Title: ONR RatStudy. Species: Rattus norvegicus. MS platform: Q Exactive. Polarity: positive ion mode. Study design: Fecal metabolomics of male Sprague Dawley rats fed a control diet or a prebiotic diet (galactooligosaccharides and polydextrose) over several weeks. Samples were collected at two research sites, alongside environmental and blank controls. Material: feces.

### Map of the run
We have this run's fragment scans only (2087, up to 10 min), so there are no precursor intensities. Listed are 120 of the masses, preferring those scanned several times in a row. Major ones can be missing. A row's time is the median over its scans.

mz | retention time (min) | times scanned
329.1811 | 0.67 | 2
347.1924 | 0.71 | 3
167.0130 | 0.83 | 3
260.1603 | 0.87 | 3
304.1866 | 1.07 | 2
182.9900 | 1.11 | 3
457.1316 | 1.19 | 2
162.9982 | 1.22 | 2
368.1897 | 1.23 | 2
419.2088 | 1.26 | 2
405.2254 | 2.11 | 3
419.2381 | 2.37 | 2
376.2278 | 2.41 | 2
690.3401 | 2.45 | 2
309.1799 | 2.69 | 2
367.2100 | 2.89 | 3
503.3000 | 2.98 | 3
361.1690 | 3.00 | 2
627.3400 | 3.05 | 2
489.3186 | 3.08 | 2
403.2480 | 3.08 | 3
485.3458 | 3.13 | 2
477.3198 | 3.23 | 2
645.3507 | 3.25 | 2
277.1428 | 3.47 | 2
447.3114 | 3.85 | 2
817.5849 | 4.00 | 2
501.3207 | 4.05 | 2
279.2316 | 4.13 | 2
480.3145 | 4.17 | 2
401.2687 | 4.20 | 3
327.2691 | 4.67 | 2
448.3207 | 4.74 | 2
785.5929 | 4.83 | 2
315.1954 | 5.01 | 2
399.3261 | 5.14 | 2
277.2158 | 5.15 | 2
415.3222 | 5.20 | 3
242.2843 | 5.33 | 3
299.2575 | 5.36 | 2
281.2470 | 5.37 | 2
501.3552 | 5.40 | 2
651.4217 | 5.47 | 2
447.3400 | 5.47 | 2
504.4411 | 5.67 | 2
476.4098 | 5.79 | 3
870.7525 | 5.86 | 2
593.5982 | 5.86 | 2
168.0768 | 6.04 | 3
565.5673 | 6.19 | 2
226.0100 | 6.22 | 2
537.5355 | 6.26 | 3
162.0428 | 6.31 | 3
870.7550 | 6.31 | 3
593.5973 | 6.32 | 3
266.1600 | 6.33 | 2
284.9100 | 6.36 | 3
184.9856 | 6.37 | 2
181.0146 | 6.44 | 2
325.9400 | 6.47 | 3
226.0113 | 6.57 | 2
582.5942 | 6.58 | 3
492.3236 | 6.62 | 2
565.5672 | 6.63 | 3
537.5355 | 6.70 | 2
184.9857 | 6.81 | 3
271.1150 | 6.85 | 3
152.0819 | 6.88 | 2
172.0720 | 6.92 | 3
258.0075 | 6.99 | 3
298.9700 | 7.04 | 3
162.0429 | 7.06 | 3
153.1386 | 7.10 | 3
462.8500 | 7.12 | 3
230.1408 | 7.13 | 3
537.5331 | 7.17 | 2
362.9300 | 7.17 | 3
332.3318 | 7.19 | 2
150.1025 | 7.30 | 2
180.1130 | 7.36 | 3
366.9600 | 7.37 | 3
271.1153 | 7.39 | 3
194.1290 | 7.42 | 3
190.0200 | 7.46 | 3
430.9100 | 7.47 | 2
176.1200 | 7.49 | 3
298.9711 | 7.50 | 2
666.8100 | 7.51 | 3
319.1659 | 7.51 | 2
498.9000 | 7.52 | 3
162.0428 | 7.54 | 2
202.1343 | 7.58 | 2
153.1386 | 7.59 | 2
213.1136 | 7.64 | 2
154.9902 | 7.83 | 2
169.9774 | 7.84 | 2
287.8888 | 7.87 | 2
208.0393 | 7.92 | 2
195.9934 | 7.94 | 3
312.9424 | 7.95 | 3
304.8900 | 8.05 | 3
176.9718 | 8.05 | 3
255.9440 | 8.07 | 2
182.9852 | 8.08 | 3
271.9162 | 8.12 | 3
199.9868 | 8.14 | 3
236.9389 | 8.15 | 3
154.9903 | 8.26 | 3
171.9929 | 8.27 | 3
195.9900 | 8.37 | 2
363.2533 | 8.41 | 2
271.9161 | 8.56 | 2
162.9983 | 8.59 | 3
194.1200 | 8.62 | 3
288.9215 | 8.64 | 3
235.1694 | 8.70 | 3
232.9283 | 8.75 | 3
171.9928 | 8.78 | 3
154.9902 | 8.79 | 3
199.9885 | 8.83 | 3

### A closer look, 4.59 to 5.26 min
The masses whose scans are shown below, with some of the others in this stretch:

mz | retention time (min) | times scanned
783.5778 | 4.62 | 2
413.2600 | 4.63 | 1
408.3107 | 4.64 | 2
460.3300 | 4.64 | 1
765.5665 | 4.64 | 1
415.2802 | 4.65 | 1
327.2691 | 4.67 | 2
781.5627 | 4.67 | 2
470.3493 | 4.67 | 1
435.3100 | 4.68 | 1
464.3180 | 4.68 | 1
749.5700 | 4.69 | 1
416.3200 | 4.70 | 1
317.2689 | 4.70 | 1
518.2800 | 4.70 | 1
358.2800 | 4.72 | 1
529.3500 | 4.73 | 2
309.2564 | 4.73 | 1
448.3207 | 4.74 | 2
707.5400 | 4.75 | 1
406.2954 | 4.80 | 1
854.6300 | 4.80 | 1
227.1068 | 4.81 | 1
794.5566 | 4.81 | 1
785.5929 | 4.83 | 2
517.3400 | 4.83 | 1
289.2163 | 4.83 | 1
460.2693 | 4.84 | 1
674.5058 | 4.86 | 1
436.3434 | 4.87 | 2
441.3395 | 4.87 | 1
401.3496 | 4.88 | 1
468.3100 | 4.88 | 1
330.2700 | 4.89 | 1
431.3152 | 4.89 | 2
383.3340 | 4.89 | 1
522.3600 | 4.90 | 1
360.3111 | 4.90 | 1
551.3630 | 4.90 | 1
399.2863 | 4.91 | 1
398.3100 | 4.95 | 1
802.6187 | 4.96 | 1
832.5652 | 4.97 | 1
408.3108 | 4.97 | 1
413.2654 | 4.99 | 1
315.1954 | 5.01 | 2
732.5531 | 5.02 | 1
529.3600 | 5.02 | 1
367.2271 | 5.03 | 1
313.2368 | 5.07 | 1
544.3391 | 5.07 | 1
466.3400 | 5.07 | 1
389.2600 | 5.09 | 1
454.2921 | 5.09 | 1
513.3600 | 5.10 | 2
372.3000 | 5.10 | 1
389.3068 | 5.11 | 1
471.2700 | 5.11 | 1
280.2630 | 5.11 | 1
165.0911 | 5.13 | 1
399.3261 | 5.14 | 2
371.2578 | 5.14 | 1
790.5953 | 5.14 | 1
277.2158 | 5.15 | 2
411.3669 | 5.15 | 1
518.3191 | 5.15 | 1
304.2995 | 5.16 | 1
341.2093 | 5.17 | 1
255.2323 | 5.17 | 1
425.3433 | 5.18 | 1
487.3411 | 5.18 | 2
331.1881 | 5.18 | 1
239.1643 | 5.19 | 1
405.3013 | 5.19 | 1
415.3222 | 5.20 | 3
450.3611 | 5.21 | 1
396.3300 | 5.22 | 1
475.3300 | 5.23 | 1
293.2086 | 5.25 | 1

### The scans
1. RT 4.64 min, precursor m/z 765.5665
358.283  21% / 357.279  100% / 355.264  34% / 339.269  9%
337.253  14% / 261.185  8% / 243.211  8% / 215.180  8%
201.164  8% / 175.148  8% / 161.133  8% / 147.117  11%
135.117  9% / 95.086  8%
Tentative composition C48H77O7+.
Peak formulas, by exact mass:
- 95.086 C7H11+
- 135.117 C10H15+
- 147.117 C11H15+
- 161.133 C12H17+
- 175.148 C13H19+
- 201.164 C15H21+
- 215.180 C16H23+
- 243.211 C18H27+
- 261.185 C17H25O2+
- 337.253 C24H33O+
- 339.269 C24H35O+
- 355.264 C24H35O2+
- 357.279 C24H37O2+

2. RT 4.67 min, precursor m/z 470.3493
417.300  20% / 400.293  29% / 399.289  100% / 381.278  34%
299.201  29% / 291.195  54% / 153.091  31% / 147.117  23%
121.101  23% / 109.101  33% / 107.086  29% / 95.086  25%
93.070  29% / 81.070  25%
Likely formula C26H44O6 ([M+NH4]+, ion C26H48NO6+).
Peak formulas, by exact mass:
- 81.070 C6H9+
- 93.070 C7H9+
- 95.086 C7H11+
- 107.086 C8H11+
- 109.101 C8H13+
- 121.101 C9H13+
- 147.117 C11H15+
- 153.091 C9H13O2+
- 381.278 C26H37O2+
- 399.289 C26H39O3+
- 417.300 C26H41O4+ (loss of 2 H2O + NH3)

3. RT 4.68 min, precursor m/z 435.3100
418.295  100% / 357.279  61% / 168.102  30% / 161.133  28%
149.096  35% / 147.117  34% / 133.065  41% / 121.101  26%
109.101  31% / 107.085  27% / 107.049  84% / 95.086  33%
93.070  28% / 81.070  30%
Elutes with scan 2, and the two masses fit one molecule, C26H44O6, as [M+NH4]+ there and [M+H-H2O]+ here. That would make the ion C26H43O5+.
Peak formulas, by exact mass:
- 81.070 C6H9+
- 93.070 C7H9+
- 95.086 C7H11+
- 107.049 C7H7O+
- 107.085 C8H11+
- 109.101 C8H13+
- 121.101 C9H13+
- 133.065 C9H9O+
- 147.117 C11H15+
- 149.096 C10H13O+
- 161.133 C12H17+
- 357.279 C24H37O2+ (loss of C2H6O3)

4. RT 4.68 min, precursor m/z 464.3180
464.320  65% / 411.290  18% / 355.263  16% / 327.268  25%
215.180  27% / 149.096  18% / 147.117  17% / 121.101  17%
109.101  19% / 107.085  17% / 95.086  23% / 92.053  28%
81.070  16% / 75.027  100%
Tentative composition C27H46NO3S+.
Peak formulas, by exact mass:
- 75.027 C3H7S+
- 81.070 C6H9+
- 92.053 C3H10NS+
- 95.086 C7H11+
- 107.085 C8H11+
- 109.101 C8H13+
- 121.101 C9H13+
- 147.117 C11H15+
- 149.096 C10H13O+
- 215.180 C16H23+
- 327.268 C23H35O+ (loss of C4H11NO2S)
- 355.263 C24H35O2+
- 464.320 precursor

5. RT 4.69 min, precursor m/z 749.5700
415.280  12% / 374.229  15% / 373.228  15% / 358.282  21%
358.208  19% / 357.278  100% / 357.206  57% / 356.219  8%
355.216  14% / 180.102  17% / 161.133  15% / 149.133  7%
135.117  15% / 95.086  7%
Tentative composition C48H77O6+. This ion alone may not settle the call.
Peak formulas, by exact mass:
- 95.086 C7H11+
- 135.117 C10H15+
- 149.133 C11H17+
- 161.133 C12H17+
- 357.206 C22H29O4+
- 357.278 C24H37O2+

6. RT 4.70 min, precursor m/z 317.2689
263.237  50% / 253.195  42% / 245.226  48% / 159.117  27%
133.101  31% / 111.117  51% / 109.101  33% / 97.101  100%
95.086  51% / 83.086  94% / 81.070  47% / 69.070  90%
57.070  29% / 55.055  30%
Likely formula C18H36O4 ([M+H]+, ion C18H37O4+).
Peak formulas, by exact mass:
- 55.055 C4H7+
- 57.070 C4H9+
- 69.070 C5H9+
- 81.070 C6H9+
- 83.086 C6H11+
- 95.086 C7H11+
- 97.101 C7H13+
- 109.101 C8H13+
- 111.117 C8H15+
- 133.101 C10H13+
- 159.117 C12H15+
- 245.226 C18H29+
- 263.237 C18H31O+ (loss of 3 H2O)

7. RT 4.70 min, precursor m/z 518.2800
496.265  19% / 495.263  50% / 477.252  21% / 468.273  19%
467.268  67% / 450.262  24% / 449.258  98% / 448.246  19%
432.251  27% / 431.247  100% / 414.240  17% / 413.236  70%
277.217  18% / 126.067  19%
Tentative composition C21H44NO13+. The call may need more than this one scan.

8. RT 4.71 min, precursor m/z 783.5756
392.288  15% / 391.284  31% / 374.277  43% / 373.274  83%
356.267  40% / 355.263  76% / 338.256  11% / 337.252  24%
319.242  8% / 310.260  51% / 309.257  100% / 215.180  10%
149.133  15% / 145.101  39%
Tentative composition C48H79O8+. A better scan would help confirm this.
Peak formulas, by exact mass:
- 145.101 C11H13+
- 149.133 C11H17+
- 215.180 C16H23+
- 309.257 C23H33+
- 319.242 C24H31+
- 337.252 C24H33O+
- 355.263 C24H35O2+
- 373.274 C24H37O3+
- 391.284 C24H39O4+

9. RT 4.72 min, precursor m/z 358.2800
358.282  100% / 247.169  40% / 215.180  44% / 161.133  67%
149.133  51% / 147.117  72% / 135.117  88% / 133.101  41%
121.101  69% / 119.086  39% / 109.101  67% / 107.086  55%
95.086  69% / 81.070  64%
Low-mass fragments fit 149.133 C11H17+, 147.117 C11H15+, 135.117 C10H15+, 133.101 C10H13+, 121.101 C9H13+, 119.086 C9H11+, 109.101 C8H13+, 107.086 C8H11+, 95.086 C7H11+, 81.070 C6H9+.

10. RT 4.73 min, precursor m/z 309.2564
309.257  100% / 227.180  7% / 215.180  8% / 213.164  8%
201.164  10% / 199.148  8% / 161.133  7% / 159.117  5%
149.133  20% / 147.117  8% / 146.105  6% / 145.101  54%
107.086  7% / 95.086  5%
Tentative composition C23H33+. May be an in-source fragment.
Peak formulas, by exact mass:
- 95.086 C7H11+
- 107.086 C8H11+
- 145.101 C11H13+ (loss of C12H20)
- 147.117 C11H15+ (loss of C12H18)
- 149.133 C11H17+ (loss of C12H16)
- 159.117 C12H15+ (loss of C11H18)
- 161.133 C12H17+ (loss of C11H16)
- 199.148 C15H19+ (loss of C8H14)
- 201.164 C15H21+ (loss of C8H12)
- 213.164 C16H21+ (loss of C7H12)
- 215.180 C16H23+ (loss of C7H10)
- 227.180 C17H23+ (loss of C6H10)
- 309.257 precursor

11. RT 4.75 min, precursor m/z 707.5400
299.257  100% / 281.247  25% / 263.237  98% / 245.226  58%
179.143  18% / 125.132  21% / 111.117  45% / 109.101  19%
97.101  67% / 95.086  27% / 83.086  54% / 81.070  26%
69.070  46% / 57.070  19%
Low-mass fragments fit 125.132 C9H17+, 111.117 C8H15+, 109.101 C8H13+, 97.101 C7H13+, 95.086 C7H11+, 83.086 C6H11+, 81.070 C6H9+, 69.070 C5H9+, 57.070 C4H9+. Formula candidates: C49H71O3+, score 0.18.

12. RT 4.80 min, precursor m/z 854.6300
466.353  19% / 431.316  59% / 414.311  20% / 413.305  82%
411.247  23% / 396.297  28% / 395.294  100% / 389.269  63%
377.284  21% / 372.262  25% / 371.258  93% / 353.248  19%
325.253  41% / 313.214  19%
Unknown.

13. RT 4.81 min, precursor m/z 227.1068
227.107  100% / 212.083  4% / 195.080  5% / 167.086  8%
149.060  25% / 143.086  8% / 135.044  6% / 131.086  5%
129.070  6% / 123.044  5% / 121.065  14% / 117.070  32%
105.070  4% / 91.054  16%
Tentatively Pinosylvin methyl ether, COc1cc(O)cc(C=Cc2ccccc2)c1 (C15H14O2, [M+H]+).
Possible structures for C15H14O2 [M+H]+ (probability):
- 0.65 Pinosylvin methyl ether, COc1cc(O)cc(C=Cc2ccccc2)c1
- 0.04 C=C1C(OC)=CC(=O)C1C=Cc1ccccc1
- 0.03 5-methoxy-2-[(E)-2-phenylethenyl]phenol, COc1ccc(C=Cc2ccccc2)c(O)c1
- 0.28 other
Peak formulas, by exact mass:
- 91.054 C7H7+ (loss of C8H8O2)
- 105.070 C8H9+ (loss of C7H6O2)
- 117.070 C9H9+ (loss of C6H6O2)
- 121.065 C8H9O+ (loss of C7H6O)
- 123.044 C7H7O2+ (loss of C8H8)
- 129.070 C10H9+ (loss of C5H6O2)
- 131.086 C10H11+ (loss of C5H4O2)
- 135.044 C8H7O2+ (loss of C7H8)
- 143.086 C11H11+ (loss of C4H4O2)
- 149.060 C9H9O2+ (loss of C6H6)
- 167.086 C13H11+ (loss of C2H4O2)
- 195.080 C14H11O+ (loss of CH4O)
- 212.083 C14H12O2+•
- 227.107 precursor

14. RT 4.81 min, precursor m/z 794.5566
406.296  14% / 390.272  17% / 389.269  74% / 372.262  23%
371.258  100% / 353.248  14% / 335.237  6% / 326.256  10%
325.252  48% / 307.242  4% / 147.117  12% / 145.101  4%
Tentatively 3,12-Diketocholanic acid, CC(CCC(=O)O)C1CCC2C3CCC4CC(=O)CCC4(C)C3CC(=O)C12C (C24H36O4, [2M+NH4]+). Class: Steroids and steroid derivatives. This ion alone may not settle the call.
Peak formulas, by exact mass:
- 145.101 C11H13+
- 147.117 C11H15+
- 307.242 C23H31+
- 325.252 C23H33O+
- 335.237 C24H31O+
- 353.248 C24H33O2+
- 371.258 C24H35O3+
- 389.269 C24H37O4+
- 406.296 C24H40NO4+

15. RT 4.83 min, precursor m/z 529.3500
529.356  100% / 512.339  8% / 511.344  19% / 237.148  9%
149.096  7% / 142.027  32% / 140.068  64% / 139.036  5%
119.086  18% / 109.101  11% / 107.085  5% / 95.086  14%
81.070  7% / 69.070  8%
Low-mass fragments fit 119.086 C9H11+, 109.101 C8H13+, 107.085 C8H11+, 95.086 C7H11+, 81.070 C6H9+, 69.070 C5H9+.

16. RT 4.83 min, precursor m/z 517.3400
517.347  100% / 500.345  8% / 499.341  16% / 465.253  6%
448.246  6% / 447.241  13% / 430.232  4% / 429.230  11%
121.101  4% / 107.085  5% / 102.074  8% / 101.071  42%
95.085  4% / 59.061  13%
Low-mass fragments fit 121.101 C9H13+, 107.085 C8H11+, 101.071 C4H9N2O+, 95.085 C7H11+, 59.061 C2H7N2+.

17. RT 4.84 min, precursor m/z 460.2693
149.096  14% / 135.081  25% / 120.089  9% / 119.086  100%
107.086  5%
Likely formula C26H34O6 ([M+NH4]+, ion C26H38NO6+). A better scan would help confirm this.
Peak formulas, by exact mass:
- 107.086 C8H11+
- 119.086 C9H11+
- 135.081 C9H11O+
- 149.096 C10H13O+

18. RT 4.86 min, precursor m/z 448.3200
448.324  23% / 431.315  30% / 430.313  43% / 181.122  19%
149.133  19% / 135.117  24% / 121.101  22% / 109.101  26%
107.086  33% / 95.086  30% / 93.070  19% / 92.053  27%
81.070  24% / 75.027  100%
Low-mass fragments fit 149.133 C11H17+, 135.117 C10H15+, 121.101 C9H13+, 109.101 C8H13+, 107.086 C8H11+, 95.086 C7H11+, 93.070 C7H9+, 81.070 C6H9+.

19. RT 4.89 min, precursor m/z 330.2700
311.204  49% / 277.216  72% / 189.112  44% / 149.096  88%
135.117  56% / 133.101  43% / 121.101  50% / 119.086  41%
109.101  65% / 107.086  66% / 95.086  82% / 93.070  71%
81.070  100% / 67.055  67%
Low-mass fragments fit 121.101 C9H13+, 119.086 C9H11+, 109.101 C8H13+, 107.086 C8H11+, 95.086 C7H11+, 93.070 C7H9+, 81.070 C6H9+, 67.055 C5H7+.

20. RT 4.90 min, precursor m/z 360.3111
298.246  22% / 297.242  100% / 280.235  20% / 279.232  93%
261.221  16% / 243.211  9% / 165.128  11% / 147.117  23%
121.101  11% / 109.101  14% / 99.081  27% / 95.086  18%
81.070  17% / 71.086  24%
Likely formula C20H38O4 ([M+NH4]+, ion C20H42NO4+).
Peak formulas, by exact mass:
- 71.086 C5H11+
- 81.070 C6H9+
- 95.086 C7H11+
- 99.081 C6H11O+
- 109.101 C8H13+
- 121.101 C9H13+
- 147.117 C11H15+
- 165.128 C11H17O+
- 243.211 C18H27+
- 261.221 C18H29O+
- 279.232 C18H31O2+
- 297.242 C18H33O3+

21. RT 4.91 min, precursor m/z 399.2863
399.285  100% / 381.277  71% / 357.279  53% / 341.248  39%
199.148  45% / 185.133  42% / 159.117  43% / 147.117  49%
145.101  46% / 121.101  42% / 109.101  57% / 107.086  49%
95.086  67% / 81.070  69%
Formula C24H40O3 ([M+Na]+), rings plus double bonds: 5. No structure assigned.
Peak formulas, by exact mass:
- 81.070 C6H9+
- 95.086 C7H11+
- 107.086 C8H11+
- 109.101 C8H13+
- 121.101 C9H13+
- 145.101 C11H13+
- 147.117 C11H15+
- 159.117 C12H15+
- 185.133 C14H17+
- 199.148 C15H19+
- 357.279 C24H37O2+
- 381.277 C24H38NaO2+ (loss of H2O)
- 399.285 precursor

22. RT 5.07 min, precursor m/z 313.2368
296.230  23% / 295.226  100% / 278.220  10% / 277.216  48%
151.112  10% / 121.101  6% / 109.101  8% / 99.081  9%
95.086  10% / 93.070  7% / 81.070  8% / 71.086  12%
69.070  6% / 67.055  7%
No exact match. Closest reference: FA 18:1;O2 ([M+H-H2O]+ 297.2424), shifted by +15.9949 (+O). That gives C18H33O4+. The link is tentative.
Peak formulas, by exact mass:
- 67.055 C5H7+
- 69.070 C5H9+
- 71.086 C5H11+
- 81.070 C6H9+
- 93.070 C7H9+
- 95.086 C7H11+
- 99.081 C6H11O+
- 109.101 C8H13+
- 121.101 C9H13+ (loss of C9H20O4)
- 151.112 C10H15O+ (loss of C8H18O3)
- 277.216 C18H29O2+ (loss of 2 H2O)
- 295.226 C18H31O3+ (loss of H2O)

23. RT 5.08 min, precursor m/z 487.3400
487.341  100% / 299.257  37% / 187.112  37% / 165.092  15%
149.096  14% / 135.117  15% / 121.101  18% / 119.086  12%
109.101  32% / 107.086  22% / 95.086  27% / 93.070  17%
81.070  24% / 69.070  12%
Tentative composition C30H47O5+.
Peak formulas, by exact mass:
- 69.070 C5H9+
- 81.070 C6H9+
- 93.070 C7H9+
- 95.086 C7H11+
- 107.086 C8H11+
- 109.101 C8H13+
- 119.086 C9H11+
- 121.101 C9H13+
- 135.117 C10H15+
- 149.096 C10H13O+
- 165.092 C10H13O2+
- 187.112 C13H15O+
- 299.257 C18H35O3+ (loss of C12H12O2)
- 487.341 precursor

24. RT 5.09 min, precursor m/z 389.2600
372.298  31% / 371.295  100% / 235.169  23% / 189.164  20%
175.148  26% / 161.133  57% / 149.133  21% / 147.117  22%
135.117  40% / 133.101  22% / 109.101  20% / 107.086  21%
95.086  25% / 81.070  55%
Low-mass fragments fit 161.133 C12H17+, 149.133 C11H17+, 147.117 C11H15+, 135.117 C10H15+, 133.101 C10H13+, 109.101 C8H13+, 107.086 C8H11+, 95.086 C7H11+, 81.070 C6H9+.

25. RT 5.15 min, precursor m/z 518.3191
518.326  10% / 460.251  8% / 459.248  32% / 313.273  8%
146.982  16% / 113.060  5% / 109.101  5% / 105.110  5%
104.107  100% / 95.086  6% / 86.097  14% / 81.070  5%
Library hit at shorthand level: LPC 16:0 | C24H50NO7P | [M+Na]+.
Peak formulas, by exact mass:
- 81.070 C6H9+
- 86.097 C5H12N+
- 95.086 C7H11+
- 104.107 C5H14NO+
- 109.101 C8H13+
- 146.982 C2H5NaO4P+
- 313.273 C19H37O3+
- 459.248 C21H41NaO7P+ (loss of C3H9N)
- 518.326 precursor

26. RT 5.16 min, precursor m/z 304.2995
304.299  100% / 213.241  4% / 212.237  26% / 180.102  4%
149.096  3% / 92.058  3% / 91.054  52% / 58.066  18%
Tentatively Benzododecinium, CCCCCCCCCCCC[N+](C)(C)Cc1ccccc1 or a related isomer (C21H38N, [M]+). Class: Benzene and substituted derivatives.
Peak formulas, by exact mass:
- 58.066 C3H8N+
- 91.054 C7H7+
- 212.237 C14H30N+ (loss of C7H8)
- 304.299 precursor

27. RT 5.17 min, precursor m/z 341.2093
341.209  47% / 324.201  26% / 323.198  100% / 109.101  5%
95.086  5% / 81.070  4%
Likely formula C20H30O3 ([M+Na]+, ion C20H30NaO3+).
Possible structures for C20H30O3 [M+Na]+ (probability):
- 0.06 12-Hydroxyabietic acid, CC(C)C1=CC2=CCC3C(C)(C(=O)O)CCCC3(C)C2CC1O
- 0.06 (Ent-7alpha)-7-Hydroxy-8(14),15-pimaradien-19-oic acid, C=CC1(C)C=C2C(O)CC3C(C)(C(=O)O)CCCC3(C)C2CC1
- 0.88 other
Peak formulas, by exact mass:
- 81.070 C6H9+
- 95.086 C7H11+
- 109.101 C8H13+
- 323.198 C20H28NaO2+ (loss of H2O)
- 341.209 precursor

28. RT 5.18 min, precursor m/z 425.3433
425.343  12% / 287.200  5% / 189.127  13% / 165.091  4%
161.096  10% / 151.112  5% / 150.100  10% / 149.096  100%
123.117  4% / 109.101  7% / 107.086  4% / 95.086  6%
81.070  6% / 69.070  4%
Tentatively alpha-Tocotrienol, CC(C)=CCCC(C)=CCCC(C)=CCCC1(C)CCc2c(C)c(O)c(C)c(C)c2O1 or a related isomer (C29H44O2, [M+H]+).
Possible structures for C29H44O2 [M+H]+ (probability):
- 0.31 alpha-Tocotrienol, CC(C)=CCCC(C)=CCCC(C)=CCCC1(C)CCc2c(C)c(O)c(C)c(C)c2O1
- 0.06 CC(=CCCC(C)=CCCC(C)=CCCC1(C)CCc2c(C)cc(C)c(C)c2O1)CO (in silico)
- 0.03 CC(C)C1=C2C3CCC4C(C)(CCC5C(C)(C)CCCC54C)C3CCC2(C=O)CC1=O
- 0.60 other
Peak formulas, by exact mass:
- 69.070 C5H9+
- 81.070 C6H9+
- 95.086 C7H11+
- 107.086 C8H11+
- 109.101 C8H13+
- 123.117 C9H15+
- 149.096 C10H13O+
- 151.112 C10H15O+
- 161.096 C11H13O+
- 165.091 C10H13O2+
- 189.127 C13H17O+
- 287.200 C19H27O2+ (loss of C10H18)
- 425.343 precursor

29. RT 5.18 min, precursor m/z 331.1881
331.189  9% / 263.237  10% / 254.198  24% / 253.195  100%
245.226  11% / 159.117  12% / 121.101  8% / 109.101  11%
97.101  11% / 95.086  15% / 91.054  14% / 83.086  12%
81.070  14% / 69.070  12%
Tentative composition C20H27O4+. A better scan would help confirm this.
Possible structures for C20H26O4 [M+H]+ (probability):
- 0.18 15-Hydroxy-7-oxodehydroabietic acid, CC(C)(O)c1ccc2c(c1)C(=O)CC1C(C)(C(=O)O)CCCC21C
- 0.07 CC1(C(=O)O)CCCC2(C)C1CCC1(C)c3cocc3C(=O)CC12
- 0.75 other
Peak formulas, by exact mass:
- 69.070 C5H9+
- 81.070 C6H9+
- 83.086 C6H11+
- 91.054 C7H7+
- 95.086 C7H11+
- 97.101 C7H13+
- 109.101 C8H13+
- 121.101 C9H13+
- 159.117 C12H15+ (loss of C8H12O4)
- 253.195 C19H25+ (loss of CH2O4)
- 331.189 precursor

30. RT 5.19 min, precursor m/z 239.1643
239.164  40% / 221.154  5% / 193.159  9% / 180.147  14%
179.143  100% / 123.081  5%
Tentatively 3,4-Dimethyl-5-pentyl-2-furanpropanoic acid, CCCCCc1oc(CCC(=O)O)c(C)c1C or a related isomer (C14H22O3, [M+H]+).
Possible structures for C14H22O3 [M+H]+ (probability):
- 0.43 3,4-Dimethyl-5-pentyl-2-furanpropanoic acid, CCCCCc1oc(CCC(=O)O)c(C)c1C
- 0.57 other
Peak formulas, by exact mass:
- 123.081 C8H11O+ (loss of C6H12O2)
- 179.143 C12H19O+ (loss of C2H4O2)
- 193.159 C13H21O+ (loss of CH2O2)
- 221.154 C14H21O2+ (loss of H2O)
- 239.164 precursor

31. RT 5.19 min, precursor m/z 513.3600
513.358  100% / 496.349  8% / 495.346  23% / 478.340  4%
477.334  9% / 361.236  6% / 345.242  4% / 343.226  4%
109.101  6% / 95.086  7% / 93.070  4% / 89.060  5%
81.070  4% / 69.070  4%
Comes out with scan 25, and together they fit one molecule, C24H50NO7P, as [M+Na]+ there and [M+NH4]+ here. Without that clue: Tentative composition C32H49O5+. A better scan would help confirm this.
Possible structures for C32H48O5 [M+H]+ (probability):
- 0.22 AKBA, CC(=O)OC1CCC2(C)C(CCC3(C)C2C(=O)C=C2C4C(C)C(C)CCC4(C)CCC23C)C1(C)C(=O)O
- 0.78 other
Peak formulas, by exact mass:
- 69.070 C5H9+
- 81.070 C6H9+
- 93.070 C7H9+
- 95.086 C7H11+
- 109.101 C8H13+
- 343.226 C22H31O3+ (loss of C10H18O2)
- 345.242 C22H33O3+ (loss of C10H16O2)
- 361.236 C22H33O4+ (loss of C10H16O)
- 477.334 C32H45O3+ (loss of 2 H2O)
- 495.346 C32H47O4+ (loss of H2O)
- 513.358 precursor

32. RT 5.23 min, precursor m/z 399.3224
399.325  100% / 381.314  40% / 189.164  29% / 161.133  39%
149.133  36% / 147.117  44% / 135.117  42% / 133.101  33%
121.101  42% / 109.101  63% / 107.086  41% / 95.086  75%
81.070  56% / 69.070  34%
Likely formula C27H46O4 ([M+H-2H2O]+, ion C27H43O2+).
Possible structures (probability):
- 0.20 3beta,7beta-Dihydroxy-5beta-cholestan-26-oic acid, CC(CCCC(C)C1CCC2C3C(O)CC4CC(O)CCC4(C)C3CCC12C)C(=O)O as [M+H-2H2O]+
- 0.20 3-hydroxy-5-cholestenoic acid, CC(CCCC(C)C1CCC2C3CC=C4CC(O)CCC4(C)C3CCC12C)C(=O)O as [M+H-H2O]+
- 0.60 other
Peak formulas, by exact mass:
- 69.070 C5H9+
- 81.070 C6H9+
- 95.086 C7H11+
- 107.086 C8H11+
- 109.101 C8H13+
- 121.101 C9H13+
- 133.101 C10H13+
- 135.117 C10H15+
- 147.117 C11H15+
- 149.133 C11H17+
- 161.133 C12H17+
- 189.164 C14H21+
- 381.314 C27H41O+ (loss of H2O)
- 399.325 precursor

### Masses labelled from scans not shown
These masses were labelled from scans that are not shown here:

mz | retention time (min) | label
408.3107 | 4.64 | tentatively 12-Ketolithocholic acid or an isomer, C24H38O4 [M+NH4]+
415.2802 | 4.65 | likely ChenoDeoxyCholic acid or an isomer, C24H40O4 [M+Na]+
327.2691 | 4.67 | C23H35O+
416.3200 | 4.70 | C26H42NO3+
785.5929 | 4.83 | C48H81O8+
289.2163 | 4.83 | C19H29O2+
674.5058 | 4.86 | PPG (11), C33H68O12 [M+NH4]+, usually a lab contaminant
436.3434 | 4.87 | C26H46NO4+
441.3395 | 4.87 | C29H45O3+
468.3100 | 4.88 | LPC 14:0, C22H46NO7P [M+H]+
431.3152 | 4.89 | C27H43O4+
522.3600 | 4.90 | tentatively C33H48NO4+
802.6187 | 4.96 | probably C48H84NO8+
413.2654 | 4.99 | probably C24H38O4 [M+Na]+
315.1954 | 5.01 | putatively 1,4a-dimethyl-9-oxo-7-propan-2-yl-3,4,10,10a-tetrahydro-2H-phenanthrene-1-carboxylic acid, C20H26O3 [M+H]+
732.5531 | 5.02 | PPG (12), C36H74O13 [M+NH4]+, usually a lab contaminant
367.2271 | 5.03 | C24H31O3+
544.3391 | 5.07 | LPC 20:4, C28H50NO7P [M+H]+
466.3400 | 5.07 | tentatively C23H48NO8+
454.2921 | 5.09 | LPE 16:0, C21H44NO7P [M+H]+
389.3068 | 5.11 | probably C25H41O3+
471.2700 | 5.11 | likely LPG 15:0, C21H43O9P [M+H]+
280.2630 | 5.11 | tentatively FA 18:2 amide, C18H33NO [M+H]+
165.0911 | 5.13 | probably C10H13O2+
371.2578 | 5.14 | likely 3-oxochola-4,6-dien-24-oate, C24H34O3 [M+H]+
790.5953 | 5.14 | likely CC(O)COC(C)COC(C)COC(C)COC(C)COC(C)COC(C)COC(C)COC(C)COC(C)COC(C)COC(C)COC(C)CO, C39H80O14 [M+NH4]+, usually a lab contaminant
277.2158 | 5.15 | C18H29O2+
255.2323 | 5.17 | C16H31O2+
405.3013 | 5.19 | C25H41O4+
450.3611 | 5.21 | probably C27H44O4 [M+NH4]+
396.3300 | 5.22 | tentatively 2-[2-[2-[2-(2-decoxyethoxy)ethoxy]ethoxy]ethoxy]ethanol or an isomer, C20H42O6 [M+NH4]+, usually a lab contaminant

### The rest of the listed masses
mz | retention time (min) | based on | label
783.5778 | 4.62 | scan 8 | tentatively C48H79O8+
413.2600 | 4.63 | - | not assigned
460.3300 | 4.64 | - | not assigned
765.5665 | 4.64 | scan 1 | tentatively C48H77O7+
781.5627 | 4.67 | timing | probably [2M+H]+ of the molecule that gives 408.3107 (tentatively 12-Ketolithocholic acid or an isomer)
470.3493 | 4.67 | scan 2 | probably C26H44O6 [M+NH4]+
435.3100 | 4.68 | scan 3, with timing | probably [M+H-H2O]+ of the molecule that gives 470.3493 (C26H44O6)
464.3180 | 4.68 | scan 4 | tentatively C27H46NO3S+
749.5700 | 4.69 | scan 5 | tentatively C48H77O6+
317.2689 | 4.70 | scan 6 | probably C18H36O4 [M+H]+
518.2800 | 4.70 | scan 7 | tentatively C21H44NO13+
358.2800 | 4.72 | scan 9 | not assigned
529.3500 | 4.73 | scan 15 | not assigned
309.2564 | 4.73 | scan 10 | tentatively C23H33+
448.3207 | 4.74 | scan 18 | not assigned
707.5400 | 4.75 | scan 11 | not assigned
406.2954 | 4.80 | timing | probably [M+NH4]+ of the molecule that gives 794.5566 (tentatively 3,12-Diketocholanic acid)
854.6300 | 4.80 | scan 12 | not assigned
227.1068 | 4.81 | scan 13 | tentatively Pinosylvin methyl ether, C15H14O2 [M+H]+
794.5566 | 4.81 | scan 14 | tentatively 3,12-Diketocholanic acid, C24H36O4 [2M+NH4]+
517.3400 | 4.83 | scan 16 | not assigned
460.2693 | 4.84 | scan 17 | probably C26H34O6 [M+NH4]+
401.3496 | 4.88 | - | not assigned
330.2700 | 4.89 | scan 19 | not assigned
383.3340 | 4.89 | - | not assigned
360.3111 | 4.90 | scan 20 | probably C20H38O4 [M+NH4]+
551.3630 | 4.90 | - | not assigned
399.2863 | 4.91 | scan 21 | probably C24H40O3 [M+Na]+
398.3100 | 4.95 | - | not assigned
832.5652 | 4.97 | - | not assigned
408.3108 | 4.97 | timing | probably [M+NH4]+ of the molecule that gives 413.2654 (C24H38O4)
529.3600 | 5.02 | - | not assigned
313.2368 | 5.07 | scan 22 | C18H33O4+
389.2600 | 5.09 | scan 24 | not assigned
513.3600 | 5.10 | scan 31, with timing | tentatively C32H49O5+, though it may just be [M+NH4]+ of the molecule that gives 518.3191 (putatively LPC 16:0)
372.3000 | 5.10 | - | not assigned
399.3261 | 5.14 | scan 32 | probably C27H46O4 [M+H-2H2O]+
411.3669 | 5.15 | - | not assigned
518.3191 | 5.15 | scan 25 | putatively LPC 16:0, C24H50NO7P [M+Na]+
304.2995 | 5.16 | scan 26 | tentatively Benzododecinium or an isomer, C21H38N [M]+, usually a lab contaminant
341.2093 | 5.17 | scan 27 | probably C20H30O3 [M+Na]+
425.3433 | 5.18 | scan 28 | tentatively alpha-Tocotrienol or an isomer, C29H44O2 [M+H]+
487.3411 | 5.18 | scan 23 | tentatively C30H47O5+
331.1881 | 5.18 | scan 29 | tentatively C20H27O4+
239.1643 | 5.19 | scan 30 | tentatively 3,4-Dimethyl-5-pentyl-2-furanpropanoic acid or an isomer, C14H22O3 [M+H]+
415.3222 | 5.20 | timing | probably [M+H-H2O]+ of the molecule that gives 450.3611 (C27H44O4)
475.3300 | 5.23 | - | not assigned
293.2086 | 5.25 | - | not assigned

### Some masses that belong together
- At 4.64 min, 2 masses probably come from one molecule, tentatively 12-Ketolithocholic acid or an isomer (C24H38O4): 408.3107 [M+NH4]+ and 781.5627 [2M+H]+.
- At 4.67 min, 2 masses probably come from one molecule, C26H44O6: 470.3493 [M+NH4]+ and 435.3100 [M+H-H2O]+.
- At 4.81 min, 2 masses probably come from one molecule, tentatively 3,12-Diketocholanic acid (C24H36O4): 794.5566 [2M+NH4]+ and 406.2954 [M+NH4]+.
- At 4.99 min, 2 masses probably come from one molecule, C24H38O4: 413.2654 [M+Na]+ and 408.3108 [M+NH4]+.
- At 5.21 min, 2 masses probably come from one molecule, C27H44O4: 450.3611 [M+NH4]+ and 415.3222 [M+H-H2O]+.